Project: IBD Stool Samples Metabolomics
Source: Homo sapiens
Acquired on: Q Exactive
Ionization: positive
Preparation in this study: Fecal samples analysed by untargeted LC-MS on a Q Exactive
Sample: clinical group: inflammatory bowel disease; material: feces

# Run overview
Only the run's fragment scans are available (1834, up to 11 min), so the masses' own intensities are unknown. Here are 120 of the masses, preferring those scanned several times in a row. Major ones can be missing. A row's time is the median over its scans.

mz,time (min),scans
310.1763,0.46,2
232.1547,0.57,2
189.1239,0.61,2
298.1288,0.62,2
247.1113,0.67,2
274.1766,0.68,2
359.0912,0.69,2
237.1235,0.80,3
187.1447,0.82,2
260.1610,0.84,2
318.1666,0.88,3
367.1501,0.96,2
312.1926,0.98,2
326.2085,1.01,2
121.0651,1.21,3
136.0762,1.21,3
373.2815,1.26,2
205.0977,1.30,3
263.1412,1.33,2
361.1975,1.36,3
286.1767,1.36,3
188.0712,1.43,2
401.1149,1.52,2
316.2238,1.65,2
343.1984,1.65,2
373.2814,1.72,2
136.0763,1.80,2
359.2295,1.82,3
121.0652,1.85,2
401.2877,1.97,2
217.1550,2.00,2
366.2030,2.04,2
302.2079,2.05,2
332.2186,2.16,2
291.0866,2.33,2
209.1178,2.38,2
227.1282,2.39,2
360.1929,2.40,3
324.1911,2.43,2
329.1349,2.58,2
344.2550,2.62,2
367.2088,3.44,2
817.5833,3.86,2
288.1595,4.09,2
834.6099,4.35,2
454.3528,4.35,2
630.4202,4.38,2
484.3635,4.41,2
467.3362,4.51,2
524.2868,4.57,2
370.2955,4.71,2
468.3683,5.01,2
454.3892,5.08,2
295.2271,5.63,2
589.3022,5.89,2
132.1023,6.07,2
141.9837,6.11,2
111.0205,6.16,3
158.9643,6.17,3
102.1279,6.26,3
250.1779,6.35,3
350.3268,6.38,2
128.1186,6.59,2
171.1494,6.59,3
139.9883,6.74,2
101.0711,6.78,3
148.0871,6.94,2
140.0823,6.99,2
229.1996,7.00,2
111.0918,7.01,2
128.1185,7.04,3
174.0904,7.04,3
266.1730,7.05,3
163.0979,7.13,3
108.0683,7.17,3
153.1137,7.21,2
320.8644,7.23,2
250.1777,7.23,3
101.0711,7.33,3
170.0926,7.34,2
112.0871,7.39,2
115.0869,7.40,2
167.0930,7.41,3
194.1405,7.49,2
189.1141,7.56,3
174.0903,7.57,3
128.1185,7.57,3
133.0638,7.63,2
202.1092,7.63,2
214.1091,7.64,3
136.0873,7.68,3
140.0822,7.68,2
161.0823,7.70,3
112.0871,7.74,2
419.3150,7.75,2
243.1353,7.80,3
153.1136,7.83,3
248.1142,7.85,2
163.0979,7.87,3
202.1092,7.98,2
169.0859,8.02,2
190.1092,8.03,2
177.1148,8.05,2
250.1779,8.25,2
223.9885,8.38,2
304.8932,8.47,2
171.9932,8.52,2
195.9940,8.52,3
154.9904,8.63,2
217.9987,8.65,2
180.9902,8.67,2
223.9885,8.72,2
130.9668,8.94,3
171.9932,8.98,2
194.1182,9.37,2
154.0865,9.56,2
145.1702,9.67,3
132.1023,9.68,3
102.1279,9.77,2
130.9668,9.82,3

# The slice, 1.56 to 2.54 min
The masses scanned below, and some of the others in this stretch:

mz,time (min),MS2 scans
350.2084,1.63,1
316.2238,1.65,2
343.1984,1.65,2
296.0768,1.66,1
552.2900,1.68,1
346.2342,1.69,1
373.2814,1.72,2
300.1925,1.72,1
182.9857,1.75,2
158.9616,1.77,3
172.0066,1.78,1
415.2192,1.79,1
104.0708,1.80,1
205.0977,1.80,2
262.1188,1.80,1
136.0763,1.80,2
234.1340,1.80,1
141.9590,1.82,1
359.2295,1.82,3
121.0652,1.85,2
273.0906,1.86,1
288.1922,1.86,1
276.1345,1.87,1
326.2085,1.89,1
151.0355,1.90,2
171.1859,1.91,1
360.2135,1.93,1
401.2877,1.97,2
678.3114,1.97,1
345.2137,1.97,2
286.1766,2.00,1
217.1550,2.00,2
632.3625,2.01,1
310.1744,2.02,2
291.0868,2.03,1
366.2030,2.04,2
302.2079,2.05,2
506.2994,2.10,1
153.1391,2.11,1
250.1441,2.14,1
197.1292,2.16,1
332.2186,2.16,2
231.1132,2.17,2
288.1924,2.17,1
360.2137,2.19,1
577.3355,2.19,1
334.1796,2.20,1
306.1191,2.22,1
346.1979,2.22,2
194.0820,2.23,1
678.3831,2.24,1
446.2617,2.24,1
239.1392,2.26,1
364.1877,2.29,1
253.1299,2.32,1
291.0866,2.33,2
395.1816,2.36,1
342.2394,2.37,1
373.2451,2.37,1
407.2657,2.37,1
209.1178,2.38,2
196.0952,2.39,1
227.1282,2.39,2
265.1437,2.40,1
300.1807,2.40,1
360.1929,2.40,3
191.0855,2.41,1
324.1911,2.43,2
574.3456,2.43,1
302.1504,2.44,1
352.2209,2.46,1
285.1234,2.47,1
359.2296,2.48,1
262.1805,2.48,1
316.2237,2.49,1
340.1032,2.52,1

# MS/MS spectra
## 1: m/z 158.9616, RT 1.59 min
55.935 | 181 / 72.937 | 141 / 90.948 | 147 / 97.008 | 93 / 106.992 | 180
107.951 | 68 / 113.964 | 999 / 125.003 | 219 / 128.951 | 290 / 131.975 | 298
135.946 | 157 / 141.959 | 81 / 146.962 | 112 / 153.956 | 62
Reads as salt cluster ion.

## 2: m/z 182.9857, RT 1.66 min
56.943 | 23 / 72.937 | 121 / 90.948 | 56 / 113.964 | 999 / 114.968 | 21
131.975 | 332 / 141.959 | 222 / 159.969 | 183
Reads as inorganic or metal-containing ion.

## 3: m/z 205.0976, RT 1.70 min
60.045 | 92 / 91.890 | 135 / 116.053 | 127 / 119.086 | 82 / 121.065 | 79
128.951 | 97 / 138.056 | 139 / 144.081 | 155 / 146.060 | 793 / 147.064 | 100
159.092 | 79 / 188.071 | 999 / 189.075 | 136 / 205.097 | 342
Likely Tryptophan, NC(Cc1c[nH]c2ccccc12)C(=O)O (C11H12N2O2, [M+H]+). Likely class: Indoles and derivatives.
Chance of each structure for C11H12N2O2 [M+H]+:
  0.80 Tryptophan, NC(Cc1c[nH]c2ccccc12)C(=O)O
  0.20 none of these
Peaks:
  m/z 60.045 C2H6NO+ (loss of C9H7NO)
  m/z 119.086 C9H11+ (loss of C2H2N2O2)
  m/z 121.065 C8H9O+ (loss of C3H4N2O)
  m/z 138.056 C7H8NO2+ (loss of C4H5N)
  m/z 144.081 C10H10N+ (loss of CH3NO2)
  m/z 146.060 C9H8NO+ (loss of C2H5NO)
  m/z 159.092 C10H11N2+ tryptophan immonium
  m/z 188.071 C11H10NO2+ (loss of NH3)
  m/z 205.097 C11H13N2O2+ (precursor)

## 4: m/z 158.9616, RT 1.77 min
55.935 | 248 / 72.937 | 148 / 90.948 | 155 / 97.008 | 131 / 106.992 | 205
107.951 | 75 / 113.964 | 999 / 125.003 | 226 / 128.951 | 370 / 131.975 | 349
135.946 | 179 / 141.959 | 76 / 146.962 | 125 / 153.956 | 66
Reads as salt cluster ion.

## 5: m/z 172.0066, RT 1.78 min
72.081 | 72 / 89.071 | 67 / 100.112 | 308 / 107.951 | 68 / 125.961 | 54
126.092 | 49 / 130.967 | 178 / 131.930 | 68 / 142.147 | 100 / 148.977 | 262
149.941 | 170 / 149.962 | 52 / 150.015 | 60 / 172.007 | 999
No confident formula. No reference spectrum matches.

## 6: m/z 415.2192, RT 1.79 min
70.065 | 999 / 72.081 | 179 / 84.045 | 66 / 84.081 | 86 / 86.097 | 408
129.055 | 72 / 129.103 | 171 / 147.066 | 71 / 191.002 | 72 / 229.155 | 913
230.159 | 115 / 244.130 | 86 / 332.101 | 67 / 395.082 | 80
Ion C18H31N4O7+, likely [M+H]+ of C18H30N4O7; structure open.
Peaks:
  m/z 70.065 C4H8N+
  m/z 72.081 C4H10N+
  m/z 84.045 C4H6NO+
  m/z 84.081 C5H10N+
  m/z 86.097 C5H12N+
  m/z 129.055 C6H9O3+
  m/z 129.103 C6H13N2O+
  m/z 147.066 C6H11O4+
  m/z 229.155 C11H21N2O3+ (loss of C7H10N2O4)
  m/z 244.130 C10H18N3O4+ (loss of C8H13NO3)

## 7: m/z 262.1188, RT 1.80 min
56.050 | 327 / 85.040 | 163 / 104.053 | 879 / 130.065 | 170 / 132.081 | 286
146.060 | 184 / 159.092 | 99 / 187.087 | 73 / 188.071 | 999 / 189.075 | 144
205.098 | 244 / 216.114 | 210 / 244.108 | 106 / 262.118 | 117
[M+H]+ of C13H15N3O3; probably Glycyl-tryptophan, NCC(=O)NC(Cc1c[nH]c2ccccc12)C(=O)O or a near isomer. Likely class: Carboxylic acids and derivatives.
Peaks:
  m/z 56.050 C3H6N+
  m/z 85.040 C3H5N2O+ (loss of C10H11NO2)
  m/z 130.065 C9H8N+ (loss of C4H8N2O3)
  m/z 132.081 C9H10N+ (loss of C4H6N2O3)
  m/z 146.060 C9H8NO+ (loss of C4H8N2O2)
  m/z 159.092 C10H11N2+ (loss of C3H5NO3)
  m/z 187.087 C11H11N2O+ (loss of C2H5NO2)
  m/z 188.071 C11H10NO2+ (loss of C2H6N2O)
  m/z 205.098 C11H13N2O2+ (loss of C2H3NO)
  m/z 216.114 C12H14N3O+ (loss of CH2O2)
  m/z 244.108 C13H14N3O2+ (loss of H2O)
  m/z 262.118 C13H16N3O3+ (precursor)

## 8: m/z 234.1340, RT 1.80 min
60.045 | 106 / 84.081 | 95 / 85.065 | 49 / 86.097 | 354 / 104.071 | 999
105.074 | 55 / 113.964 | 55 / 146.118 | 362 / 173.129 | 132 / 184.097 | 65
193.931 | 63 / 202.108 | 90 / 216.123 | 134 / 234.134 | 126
Tentatively Methyl pantothenate, COC(=O)CCNC(=O)C(O)C(C)(C)CO (C10H19NO5, [M+H]+). Likely class: Carboxylic acids and derivatives.
Chance of each structure for C10H19NO5 [M+H]+:
  0.59 Methyl pantothenate, COC(=O)CCNC(=O)C(O)C(C)(C)CO
  0.41 none of these
Peaks:
  m/z 60.045 C2H6NO+ (loss of C8H14O4)
  m/z 84.081 C5H10N+ (loss of C5H10O5)
  m/z 85.065 C5H9O+ (loss of C5H11NO4)
  m/z 86.097 C5H12N+ (loss of C5H8O5)
  m/z 104.071 C4H10NO2+ (loss of C6H10O3)
  m/z 146.118 C7H16NO2+ (loss of C3H4O3)
  m/z 184.097 C9H14NO3+
  m/z 202.108 C9H16NO4+ (loss of CH4O)
  m/z 216.123 C10H18NO4+ (loss of H2O)
  m/z 234.134 C10H20NO5+ (precursor)

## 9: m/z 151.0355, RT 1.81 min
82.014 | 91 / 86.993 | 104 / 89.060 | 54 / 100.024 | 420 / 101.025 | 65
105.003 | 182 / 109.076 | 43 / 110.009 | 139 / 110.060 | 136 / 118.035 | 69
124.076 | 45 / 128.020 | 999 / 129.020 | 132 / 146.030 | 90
Reads as magnesium adduct ion (MgC5H7N2O2+).

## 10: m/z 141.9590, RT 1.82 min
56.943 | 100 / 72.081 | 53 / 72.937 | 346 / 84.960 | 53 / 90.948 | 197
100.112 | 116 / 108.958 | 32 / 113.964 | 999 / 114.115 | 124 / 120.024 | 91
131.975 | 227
Reads as inorganic or metal-containing ion.

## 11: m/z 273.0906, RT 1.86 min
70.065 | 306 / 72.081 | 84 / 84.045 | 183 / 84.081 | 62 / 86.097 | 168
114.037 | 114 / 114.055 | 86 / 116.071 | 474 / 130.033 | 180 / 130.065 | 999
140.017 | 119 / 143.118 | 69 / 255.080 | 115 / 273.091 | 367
Ion C11H17N2O4S+, likely [M+H]+ of C11H16N2O4S; structure open.
Peaks:
  m/z 70.065 C4H8N+
  m/z 72.081 C4H10N+
  m/z 84.045 C4H6NO+ (loss of C7H11NO3S)
  m/z 84.081 C5H10N+ (loss of C6H7NO4S)
  m/z 86.097 C5H12N+ (loss of C6H5NO4S)
  m/z 114.037 C5H8NS+ (loss of C6H9NO4)
  m/z 114.055 C5H8NO2+ (loss of C6H9NO2S)
  m/z 116.071 C5H10NO2+ (loss of C6H7NO2S)
  m/z 130.033 C5H8NOS+ (loss of C6H9NO3)
  m/z 130.065 C9H8N+
  m/z 140.017 C6H6NOS+ (loss of C5H11NO3)
  m/z 143.118 C7H15N2O+ (loss of C4H2O3S)
  m/z 255.080 C11H15N2O3S+ (loss of H2O)
  m/z 273.091 C11H17N2O4S+ (precursor)

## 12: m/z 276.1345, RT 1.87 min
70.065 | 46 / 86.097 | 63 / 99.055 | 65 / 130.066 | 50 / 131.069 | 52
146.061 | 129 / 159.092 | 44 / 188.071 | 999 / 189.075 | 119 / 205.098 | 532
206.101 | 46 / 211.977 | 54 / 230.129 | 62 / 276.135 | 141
[M+H]+ of C14H17N3O3; probably Alanyl-tryptophan, CC(N)C(=O)NC(Cc1c[nH]c2ccccc12)C(=O)O or a near isomer. Likely class: Carboxylic acids and derivatives.
Peaks:
  m/z 70.065 C4H8N+
  m/z 86.097 C5H12N+ (loss of C9H6N2O3)
  m/z 99.055 C4H7N2O+ (loss of C10H11NO2)
  m/z 130.066 C9H8N+ (loss of C5H10N2O3)
  m/z 146.061 C9H8NO+ (loss of C5H10N2O2)
  m/z 159.092 C10H11N2+ (loss of C4H7NO3)
  m/z 188.071 C11H10NO2+ (loss of C3H8N2O)
  m/z 205.098 C11H13N2O2+ (loss of C3H5NO)
  m/z 230.129 C13H16N3O+ (loss of CH2O2)
  m/z 276.135 C14H18N3O3+ (precursor)

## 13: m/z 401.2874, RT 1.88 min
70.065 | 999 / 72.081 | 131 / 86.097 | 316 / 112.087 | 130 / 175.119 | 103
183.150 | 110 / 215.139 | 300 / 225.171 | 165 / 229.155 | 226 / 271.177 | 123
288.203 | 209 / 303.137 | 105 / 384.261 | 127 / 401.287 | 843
Tentatively Leu-Arg-Ile, CCC(C)C(NC(=O)C(CCCN=C(N)N)NC(=O)C(N)CC(C)C)C(=O)O or a related isomer (C18H36N6O4, [M+H]+). Likely class: Polypeptides.
Peaks:
  m/z 70.065 C4H8N+
  m/z 72.081 C4H10N+
  m/z 86.097 C5H12N+
  m/z 112.087 C5H10N3+
  m/z 175.119 C6H15N4O2+
  m/z 183.150 C10H19N2O+
  m/z 215.139 C10H19N2O3+ (loss of C8H18N4O)
  m/z 225.171 C11H21N4O+ (loss of C7H16N2O3)
  m/z 229.155 C11H21N2O3+ (loss of C7H16N4O)
  m/z 271.177 C12H23N4O3+ (loss of C6H14N2O)
  m/z 288.203 C12H26N5O3+ (loss of C6H11NO)
  m/z 384.261 C18H34N5O4+ (loss of NH3)
  m/z 401.287 C18H37N6O4+ (precursor)

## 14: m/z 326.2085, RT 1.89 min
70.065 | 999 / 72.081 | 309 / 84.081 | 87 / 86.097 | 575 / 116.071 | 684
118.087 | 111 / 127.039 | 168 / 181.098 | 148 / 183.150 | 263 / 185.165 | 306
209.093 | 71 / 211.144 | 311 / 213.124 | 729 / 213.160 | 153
Tentatively Ile-Pro-Pro, CCC(C)C(N)C(=O)N1CCCC1C(=O)N1CCCC1C(=O)O or a related isomer (C16H27N3O4, [M+H]+). Likely class: Polypeptides.
Chance of each structure for C16H27N3O4 [M+H]+:
  0.33 Ile-Pro-Pro, CCC(C)C(N)C(=O)N1CCCC1C(=O)N1CCCC1C(=O)O
  0.13 Leu-Pro-Pro, CC(C)CC(N)C(=O)N1CCCC1C(=O)N1CCCC1C(=O)O
  0.54 none of these
Peaks:
  m/z 70.065 C4H8N+
  m/z 72.081 C4H10N+
  m/z 84.081 C5H10N+
  m/z 86.097 C5H12N+
  m/z 116.071 C5H10NO2+
  m/z 118.087 C5H12NO2+
  m/z 127.039 C6H7O3+ (loss of C10H21N3O)
  m/z 181.098 C9H13N2O2+ (loss of C7H15NO2)
  m/z 183.150 C10H19N2O+ (loss of C6H9NO3)
  m/z 185.165 C10H21N2O+ (loss of C6H7NO3)
  m/z 209.093 C10H13N2O3+ (loss of C6H15NO)
  m/z 211.144 C11H19N2O2+ (loss of C5H9NO2)
  m/z 213.124 C10H17N2O3+ (loss of C6H11NO)
  m/z 213.160 C11H21N2O2+ (loss of C5H7NO2)

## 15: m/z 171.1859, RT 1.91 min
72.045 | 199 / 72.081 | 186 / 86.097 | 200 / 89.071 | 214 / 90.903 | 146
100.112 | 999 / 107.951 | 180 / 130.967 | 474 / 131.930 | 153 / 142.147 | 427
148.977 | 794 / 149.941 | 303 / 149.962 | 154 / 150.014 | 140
Composition C10H23N2+; not identified further. This scan alone may not settle the call. Much of the strong signal is not assigned to this ion.

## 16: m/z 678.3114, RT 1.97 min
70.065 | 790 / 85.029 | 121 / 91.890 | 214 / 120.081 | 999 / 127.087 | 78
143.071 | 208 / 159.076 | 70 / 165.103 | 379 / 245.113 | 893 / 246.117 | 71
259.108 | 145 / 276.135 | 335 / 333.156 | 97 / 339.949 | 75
Fragments with one fitting formula: 165.103 C9H13N2O+, 159.076 C6H11N2O3+, 143.071 C7H11O3+, 127.087 C6H11N2O+, 120.081 C8H10N+, 85.029 C4H5O2+, 70.065 C4H8N+. Often a marker: 120.081 (phenylalanine immonium), 70.065 (proline immonium); isomers are possible. No confident formula. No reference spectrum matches.

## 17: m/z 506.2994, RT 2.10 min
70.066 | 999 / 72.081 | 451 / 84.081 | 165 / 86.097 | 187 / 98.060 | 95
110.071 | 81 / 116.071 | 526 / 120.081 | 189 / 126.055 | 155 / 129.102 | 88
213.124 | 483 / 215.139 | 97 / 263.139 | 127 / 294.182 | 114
Fragments with one fitting formula: 129.102 C6H13N2O+, 126.055 C6H8NO2+, 120.081 C8H10N+, 116.071 C5H10NO2+, 110.071 C5H8N3+, 98.060 C5H8NO+, 86.097 C5H12N+, 84.081 C5H10N+, 72.081 C4H10N+, 70.066 C4H8N+. Often a marker: 120.081 (phenylalanine immonium), 86.097 (leucine or isoleucine immonium), 84.081 (lysine or pipecolate immonium); isomers are possible. No confident formula. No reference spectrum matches.

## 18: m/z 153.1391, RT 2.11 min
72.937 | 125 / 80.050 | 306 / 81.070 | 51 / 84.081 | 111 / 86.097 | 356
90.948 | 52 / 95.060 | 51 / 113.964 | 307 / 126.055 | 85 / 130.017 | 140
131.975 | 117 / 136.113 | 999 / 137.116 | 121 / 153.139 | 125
Composition C9H17N2+; not identified further. May be an in-source fragment.
Peaks:
  m/z 80.050 C5H6N+ (loss of C4H11N)
  m/z 81.070 C6H9+ (loss of C3H8N2)
  m/z 84.081 C5H10N+ (loss of C4H7N)
  m/z 86.097 C5H12N+ (loss of C4H5N)
  m/z 95.060 C5H7N2+ (loss of C4H10)
  m/z 136.113 C9H14N+ (loss of NH3)
  m/z 153.139 C9H17N2+ (precursor)

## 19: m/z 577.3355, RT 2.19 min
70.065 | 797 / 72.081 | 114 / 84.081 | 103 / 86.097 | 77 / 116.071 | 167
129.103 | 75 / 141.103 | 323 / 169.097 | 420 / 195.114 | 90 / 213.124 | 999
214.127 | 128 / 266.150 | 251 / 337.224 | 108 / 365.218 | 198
Ion C28H45N6O7+, likely [M+H]+ of C28H44N6O7; structure open. Likely class: Polypeptides.
Chance of each structure for C28H44N6O7 [M+H]+:
  0.19 CC(N)C(=O)N1CCCC1C(=O)N1CCCC1C(=O)NC(C(=O)N1CCCC1C(=O)N1CCCC1C(=O)O)C(C)C (in silico)
  0.81 none of these
Peaks:
  m/z 70.065 C4H8N+
  m/z 72.081 C4H10N+
  m/z 84.081 C5H10N+
  m/z 86.097 C5H12N+
  m/z 116.071 C5H10NO2+
  m/z 129.103 C6H13N2O+
  m/z 141.103 C7H13N2O+
  m/z 169.097 C8H13N2O2+
  m/z 195.114 C10H15N2O2+
  m/z 213.124 C10H17N2O3+
  m/z 266.150 C13H20N3O3+
  m/z 365.218 C18H29N4O4+

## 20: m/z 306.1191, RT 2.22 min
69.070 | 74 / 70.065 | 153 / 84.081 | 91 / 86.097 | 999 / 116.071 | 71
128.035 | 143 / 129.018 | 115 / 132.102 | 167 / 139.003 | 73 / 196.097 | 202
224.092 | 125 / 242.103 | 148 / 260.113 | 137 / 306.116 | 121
Composition C12H20NO8+; not identified further. Likely class: Carboxylic acids and derivatives.
Peaks:
  m/z 69.070 C5H9+
  m/z 70.065 C4H8N+
  m/z 84.081 C5H10N+
  m/z 86.097 C5H12N+
  m/z 116.071 C5H10NO2+ (loss of C7H10O6)
  m/z 128.035 C5H6NO3+ (loss of C7H14O5)
  m/z 129.018 C5H5O4+ (loss of C7H15NO4)
  m/z 132.102 C6H14NO2+ (loss of C6H6O6)
  m/z 196.097 C10H14NO3+ (loss of C2H6O5)
  m/z 224.092 C11H14NO4+
  m/z 242.103 C11H16NO5+ (loss of CH2O2 + H2O)
  m/z 260.113 C11H18NO6+ (loss of CH2O2)
  m/z 306.116 C12H20NO8+ (precursor)

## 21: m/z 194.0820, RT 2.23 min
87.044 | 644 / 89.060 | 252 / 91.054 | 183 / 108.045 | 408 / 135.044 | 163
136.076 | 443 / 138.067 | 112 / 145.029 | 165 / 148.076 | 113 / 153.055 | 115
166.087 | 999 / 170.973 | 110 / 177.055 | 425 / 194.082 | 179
Composition C10H12NO3+; not identified further.
Peaks:
  m/z 87.044 C4H7O2+ (loss of C6H5NO)
  m/z 89.060 C4H9O2+ (loss of C6H3NO)
  m/z 91.054 C7H7+ (loss of C3H5NO3)
  m/z 108.045 C6H6NO+ (loss of C4H6O2)
  m/z 135.044 C8H7O2+ (loss of C2H5NO)
  m/z 136.076 C8H10NO+ (loss of C2H2O2)
  m/z 145.029 C9H5O2+
  m/z 148.076 C9H10NO+ (loss of CH2O2)
  m/z 153.055 C8H9O3+ (loss of C2H3N)
  m/z 166.087 C9H12NO2+ (loss of CO)
  m/z 177.055 C10H9O3+ (loss of NH3)
  m/z 194.082 C10H12NO3+ (precursor)

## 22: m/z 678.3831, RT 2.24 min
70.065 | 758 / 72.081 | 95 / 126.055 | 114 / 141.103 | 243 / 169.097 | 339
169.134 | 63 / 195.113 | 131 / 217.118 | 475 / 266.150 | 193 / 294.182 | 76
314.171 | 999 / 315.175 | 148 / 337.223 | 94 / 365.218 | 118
Ion C32H52N7O9+, likely [M+H]+ of C32H51N7O9; structure open. Likely class: Polypeptides.
Chance of each structure for C32H51N7O9 [M+H]+:
  0.17 CC(N)C(=O)N1CCCC1C(=O)N1CCCC1C(=O)NC(C(=O)N1CCCC1C(=O)N1CCCC1C(=O)NC(C(=O)O)C(C)O)C(C)C (in silico)
  0.83 none of these
Peaks:
  m/z 70.065 C4H8N+
  m/z 72.081 C4H10N+
  m/z 126.055 C6H8NO2+
  m/z 141.103 C7H13N2O+
  m/z 169.097 C8H13N2O2+
  m/z 169.134 C9H17N2O+
  m/z 195.113 C10H15N2O2+
  m/z 217.118 C9H17N2O4+
  m/z 266.150 C13H20N3O3+
  m/z 294.182 C15H24N3O3+
  m/z 314.171 C14H24N3O5+

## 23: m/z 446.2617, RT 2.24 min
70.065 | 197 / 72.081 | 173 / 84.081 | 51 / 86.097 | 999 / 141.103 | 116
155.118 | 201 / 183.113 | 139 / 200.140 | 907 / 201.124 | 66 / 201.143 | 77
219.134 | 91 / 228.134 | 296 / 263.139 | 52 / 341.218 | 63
Ion C19H36N5O7+, likely [M+H]+ of C19H35N5O7; structure open. Likely class: Polypeptides.
Chance of each structure for C19H35N5O7 [M+H]+:
  0.15 Asn-Leu-Leu-Ser, CC(C)CC(NC(=O)C(N)CC(N)=O)C(=O)NC(CC(C)C)C(=O)NC(CO)C(=O)O
  0.85 none of these
Peaks:
  m/z 70.065 C4H8N+
  m/z 72.081 C4H10N+
  m/z 84.081 C5H10N+
  m/z 86.097 C5H12N+
  m/z 141.103 C7H13N2O+
  m/z 155.118 C8H15N2O+
  m/z 183.113 C9H15N2O2+
  m/z 200.140 C9H18N3O2+
  m/z 201.124 C9H17N2O3+
  m/z 219.134 C9H19N2O4+
  m/z 228.134 C10H18N3O3+
  m/z 341.218 C16H29N4O4+ (loss of C3H7NO3)

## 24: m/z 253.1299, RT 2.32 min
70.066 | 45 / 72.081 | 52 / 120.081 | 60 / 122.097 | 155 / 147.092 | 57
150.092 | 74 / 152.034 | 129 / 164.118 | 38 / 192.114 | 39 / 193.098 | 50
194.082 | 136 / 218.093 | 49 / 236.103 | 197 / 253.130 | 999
Ion C11H17N4O3+, likely [M+H]+ of C11H16N4O3; structure open.
Peaks:
  m/z 70.066 C4H8N+ (loss of C7H9N3O3)
  m/z 72.081 C4H10N+ (loss of C7H7N3O3)
  m/z 120.081 C8H10N+ (loss of C3H7N3O3)
  m/z 122.097 C8H12N+ (loss of C3H5N3O3)
  m/z 147.092 C9H11N2+ (loss of C2H6N2O3)
  m/z 150.092 C9H12NO+ (loss of C2H5N3O2)
  m/z 152.034 C7H6NO3+ (loss of C4H11N3)
  m/z 164.118 C9H14N3+ (loss of C2H3NO3)
  m/z 192.114 C10H14N3O+ (loss of CH3NO2)
  m/z 193.098 C10H13N2O2+ (loss of CH4N2O)
  m/z 194.082 C10H12NO3+ (loss of CH5N3)
  m/z 218.093 C11H12N3O2+ (loss of H2O + NH3)
  m/z 236.103 C11H14N3O3+ (loss of NH3)
  m/z 253.130 C11H17N4O3+ (precursor)

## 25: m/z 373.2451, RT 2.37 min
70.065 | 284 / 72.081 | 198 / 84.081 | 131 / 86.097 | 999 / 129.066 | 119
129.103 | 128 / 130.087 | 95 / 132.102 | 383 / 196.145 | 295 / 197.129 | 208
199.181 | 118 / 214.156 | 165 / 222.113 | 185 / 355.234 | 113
Ion C17H33N4O5+, likely [M+H]+ of C17H32N4O5; structure open.
Chance of each structure for C17H32N4O5 [M+H]+:
  0.08 Gln-Ile-Leu, CCC(C)C(NC(=O)C(N)CCC(N)=O)C(=O)NC(CC(C)C)C(=O)O
  0.05 Gln-Leu-Ile, CCC(C)C(NC(=O)C(CC(C)C)NC(=O)C(N)CCC(N)=O)C(=O)O
  0.05 Gln-Leu-Leu, CC(C)CC(NC(=O)C(CC(C)C)NC(=O)C(N)CCC(N)=O)C(=O)O
  0.82 none of these
Peaks:
  m/z 70.065 C4H8N+
  m/z 72.081 C4H10N+
  m/z 84.081 C5H10N+
  m/z 86.097 C5H12N+
  m/z 129.066 C5H9N2O2+
  m/z 129.103 C6H13N2O+
  m/z 130.087 C6H12NO2+
  m/z 132.102 C6H14NO2+
  m/z 196.145 C10H18N3O+ (loss of C7H15NO4)
  m/z 197.129 C10H17N2O2+ (loss of C7H16N2O3)
  m/z 199.181 C11H23N2O+ (loss of C6H10N2O4)
  m/z 214.156 C10H20N3O2+ (loss of C7H13NO3)
  m/z 355.234 C17H31N4O4+ (loss of H2O)

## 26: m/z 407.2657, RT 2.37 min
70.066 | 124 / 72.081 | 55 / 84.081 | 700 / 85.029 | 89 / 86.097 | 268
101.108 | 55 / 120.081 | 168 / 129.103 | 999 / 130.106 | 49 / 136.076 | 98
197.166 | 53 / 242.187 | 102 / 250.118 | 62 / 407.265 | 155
Ion C21H35N4O4+, likely [M+H]+ of C21H34N4O4; structure open. Likely class: Polypeptides.
Chance of each structure for C21H34N4O4 [M+H]+:
  0.17 Lys-Leu-Phe, CC(C)CC(NC(=O)C(N)CCCCN)C(=O)NC(Cc1ccccc1)C(=O)O
  0.12 Lys-Ile-Phe, CCC(C)C(NC(=O)C(N)CCCCN)C(=O)NC(Cc1ccccc1)C(=O)O
  0.05 Leu-Lys-Phe, CC(C)CC(N)C(=O)NC(CCCCN)C(=O)NC(Cc1ccccc1)C(=O)O
  0.66 none of these
Peaks:
  m/z 70.066 C4H8N+
  m/z 72.081 C4H10N+
  m/z 84.081 C5H10N+
  m/z 85.029 C4H5O2+
  m/z 86.097 C5H12N+
  m/z 101.108 C5H13N2+
  m/z 120.081 C8H10N+
  m/z 129.103 C6H13N2O+
  m/z 136.076 C8H10NO+
  m/z 197.166 C11H21N2O+
  m/z 242.187 C12H24N3O2+ (loss of C9H11NO2)
  m/z 407.265 C21H35N4O4+ (precursor)

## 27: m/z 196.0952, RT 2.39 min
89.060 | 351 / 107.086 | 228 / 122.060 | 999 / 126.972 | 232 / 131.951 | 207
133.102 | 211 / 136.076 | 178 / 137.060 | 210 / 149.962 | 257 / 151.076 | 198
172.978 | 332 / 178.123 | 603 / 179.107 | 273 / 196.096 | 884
Fragments with one fitting formula: 122.060 C7H8NO+, 107.086 C8H11+, 89.060 C4H9O2+. Often a marker: 89.060 (polyethylene glycol unit); isomers are possible. No confident formula. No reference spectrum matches.

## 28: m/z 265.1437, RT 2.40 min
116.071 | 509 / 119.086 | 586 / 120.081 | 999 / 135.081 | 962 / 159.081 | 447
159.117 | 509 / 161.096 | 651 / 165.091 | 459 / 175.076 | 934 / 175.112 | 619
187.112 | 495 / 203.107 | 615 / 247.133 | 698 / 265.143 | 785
Neutral losses: H2O to 247.133, C6H10O4 to 119.086. Fragments with one fitting formula: 159.117 C12H15+, 135.081 C9H11O+, 120.081 C8H10N+, 119.086 C9H11+, 116.071 C5H10NO2+. Often a marker: 120.081 (phenylalanine immonium); isomers are possible. No confident formula. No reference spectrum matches.

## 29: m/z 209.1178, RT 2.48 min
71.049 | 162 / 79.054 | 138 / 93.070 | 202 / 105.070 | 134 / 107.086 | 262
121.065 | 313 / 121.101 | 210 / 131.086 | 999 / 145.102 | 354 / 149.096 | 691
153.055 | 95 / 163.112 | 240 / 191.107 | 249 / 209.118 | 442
Composition C12H17O3+; not identified further.
Peaks:
  m/z 71.049 C4H7O+ (loss of C8H10O2)
  m/z 79.054 C6H7+ (loss of C6H10O3)
  m/z 93.070 C7H9+ (loss of C5H8O3)
  m/z 105.070 C8H9+ (loss of C4H8O3)
  m/z 107.086 C8H11+ (loss of C4H6O3)
  m/z 121.065 C8H9O+ (loss of C4H8O2)
  m/z 121.101 C9H13+ (loss of C3H4O3)
  m/z 131.086 C10H11+ (loss of C2H6O3)
  m/z 145.102 C11H13+ (loss of CH2O2 + H2O)
  m/z 149.096 C10H13O+ (loss of C2H4O2)
  m/z 153.055 C8H9O3+ (loss of C4H8)
  m/z 163.112 C11H15O+ (loss of CH2O2)
  m/z 191.107 C12H15O2+ (loss of H2O)
  m/z 209.118 C12H17O3+ (precursor)

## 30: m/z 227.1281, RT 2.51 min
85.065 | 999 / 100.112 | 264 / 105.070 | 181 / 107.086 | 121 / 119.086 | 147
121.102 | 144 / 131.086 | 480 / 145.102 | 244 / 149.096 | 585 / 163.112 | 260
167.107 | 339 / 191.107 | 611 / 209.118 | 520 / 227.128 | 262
Neutral losses: H2O to 209.118, 2 H2O to 191.107, C2H4O2 to 167.107, CH2O2 + H2O to 163.112. Fragments with one fitting formula: 163.112 C11H15O+, 149.096 C10H13O+, 121.102 C9H13+, 119.086 C9H11+, 107.086 C8H11+, 105.070 C8H9+, 85.065 C5H9O+. No confident formula. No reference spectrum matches.

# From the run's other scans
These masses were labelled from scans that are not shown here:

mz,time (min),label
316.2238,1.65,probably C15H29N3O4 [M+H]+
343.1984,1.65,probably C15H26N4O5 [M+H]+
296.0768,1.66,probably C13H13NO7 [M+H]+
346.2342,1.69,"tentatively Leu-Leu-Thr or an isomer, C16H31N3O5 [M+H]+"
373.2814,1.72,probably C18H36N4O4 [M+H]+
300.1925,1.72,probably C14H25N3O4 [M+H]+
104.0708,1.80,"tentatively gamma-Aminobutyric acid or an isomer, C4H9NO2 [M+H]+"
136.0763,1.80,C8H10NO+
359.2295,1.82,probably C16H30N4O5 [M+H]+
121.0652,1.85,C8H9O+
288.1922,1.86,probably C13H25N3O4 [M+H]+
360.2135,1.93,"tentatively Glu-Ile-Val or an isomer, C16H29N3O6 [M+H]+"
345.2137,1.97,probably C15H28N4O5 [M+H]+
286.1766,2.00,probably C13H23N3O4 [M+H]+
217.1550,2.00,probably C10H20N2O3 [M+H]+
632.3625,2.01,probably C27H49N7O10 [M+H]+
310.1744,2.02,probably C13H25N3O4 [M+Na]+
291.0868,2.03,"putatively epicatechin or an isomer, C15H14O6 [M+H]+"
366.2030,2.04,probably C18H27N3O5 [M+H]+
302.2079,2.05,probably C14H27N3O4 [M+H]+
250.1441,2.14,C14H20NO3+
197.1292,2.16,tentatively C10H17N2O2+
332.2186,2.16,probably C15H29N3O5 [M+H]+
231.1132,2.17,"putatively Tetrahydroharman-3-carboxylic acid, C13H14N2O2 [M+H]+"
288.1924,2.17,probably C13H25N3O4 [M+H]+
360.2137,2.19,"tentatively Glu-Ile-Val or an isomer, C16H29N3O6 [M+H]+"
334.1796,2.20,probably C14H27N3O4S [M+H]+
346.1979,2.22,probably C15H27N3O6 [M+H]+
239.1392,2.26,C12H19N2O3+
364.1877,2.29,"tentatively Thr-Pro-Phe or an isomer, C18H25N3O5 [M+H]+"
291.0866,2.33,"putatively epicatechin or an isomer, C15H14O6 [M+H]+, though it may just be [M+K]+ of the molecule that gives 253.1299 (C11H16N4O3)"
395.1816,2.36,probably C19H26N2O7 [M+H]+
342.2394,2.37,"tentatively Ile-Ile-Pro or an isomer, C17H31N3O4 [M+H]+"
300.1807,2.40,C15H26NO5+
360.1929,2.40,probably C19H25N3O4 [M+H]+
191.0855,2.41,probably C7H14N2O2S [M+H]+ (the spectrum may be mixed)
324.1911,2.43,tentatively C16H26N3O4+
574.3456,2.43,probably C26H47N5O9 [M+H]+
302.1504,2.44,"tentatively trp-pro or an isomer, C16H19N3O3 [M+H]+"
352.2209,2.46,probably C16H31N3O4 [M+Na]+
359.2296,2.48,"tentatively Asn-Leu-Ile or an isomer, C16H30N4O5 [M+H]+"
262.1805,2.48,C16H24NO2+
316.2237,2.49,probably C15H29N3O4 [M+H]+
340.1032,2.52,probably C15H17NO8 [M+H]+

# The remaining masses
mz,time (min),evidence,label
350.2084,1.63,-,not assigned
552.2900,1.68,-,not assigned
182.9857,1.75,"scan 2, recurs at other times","probably an inorganic or metal-containing ion (perhaps background, or a peak's tail)"
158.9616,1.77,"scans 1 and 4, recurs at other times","probably a salt cluster ion (perhaps background, or a peak's tail)"
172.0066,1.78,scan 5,not assigned
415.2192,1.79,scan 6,probably C18H30N4O7 [M+H]+
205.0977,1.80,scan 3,"likely Tryptophan, C11H12N2O2 [M+H]+"
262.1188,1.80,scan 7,"likely Glycyl-tryptophan or an isomer, C13H15N3O3 [M+H]+"
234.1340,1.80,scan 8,"tentatively Methyl pantothenate, C10H19NO5 [M+H]+"
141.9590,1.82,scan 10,probably an inorganic or metal-containing ion
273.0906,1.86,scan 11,probably C11H16N2O4S [M+H]+
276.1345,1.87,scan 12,"likely Alanyl-tryptophan or an isomer, C14H17N3O3 [M+H]+"
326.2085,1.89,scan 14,"tentatively Ile-Pro-Pro or an isomer, C16H27N3O4 [M+H]+"
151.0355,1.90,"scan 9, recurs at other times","probably a magnesium adduct ion (perhaps background, or a peak's tail)"
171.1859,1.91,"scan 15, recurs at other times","probably C10H23N2+ (the spectrum may be mixed) (perhaps background, or a peak's tail)"
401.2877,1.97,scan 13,"tentatively Leu-Arg-Ile or an isomer, C18H36N6O4 [M+H]+"
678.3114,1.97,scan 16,not assigned
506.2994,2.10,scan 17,not assigned
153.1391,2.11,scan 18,C9H17N2+
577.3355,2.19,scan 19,probably C28H44N6O7 [M+H]+
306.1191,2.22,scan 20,C12H20NO8+
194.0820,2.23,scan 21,C10H12NO3+
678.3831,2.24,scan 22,probably C32H51N7O9 [M+H]+
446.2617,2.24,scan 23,probably C19H35N5O7 [M+H]+
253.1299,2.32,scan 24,probably C11H16N4O3 [M+H]+
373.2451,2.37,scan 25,probably C17H32N4O5 [M+H]+
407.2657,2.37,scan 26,probably C21H34N4O4 [M+H]+
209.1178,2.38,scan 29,C12H17O3+
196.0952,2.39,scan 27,not assigned
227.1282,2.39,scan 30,not assigned
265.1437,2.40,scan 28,not assigned
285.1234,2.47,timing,probably [M+H-NH3]+ of the molecule that gives 302.1504 (tentatively trp-pro or an isomer)

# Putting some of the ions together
- At 2.44 min, 2 masses probably come from one molecule, tentatively trp-pro or an isomer (C16H19N3O3): 302.1504 [M+H]+ and 285.1234 [M+H-NH3]+.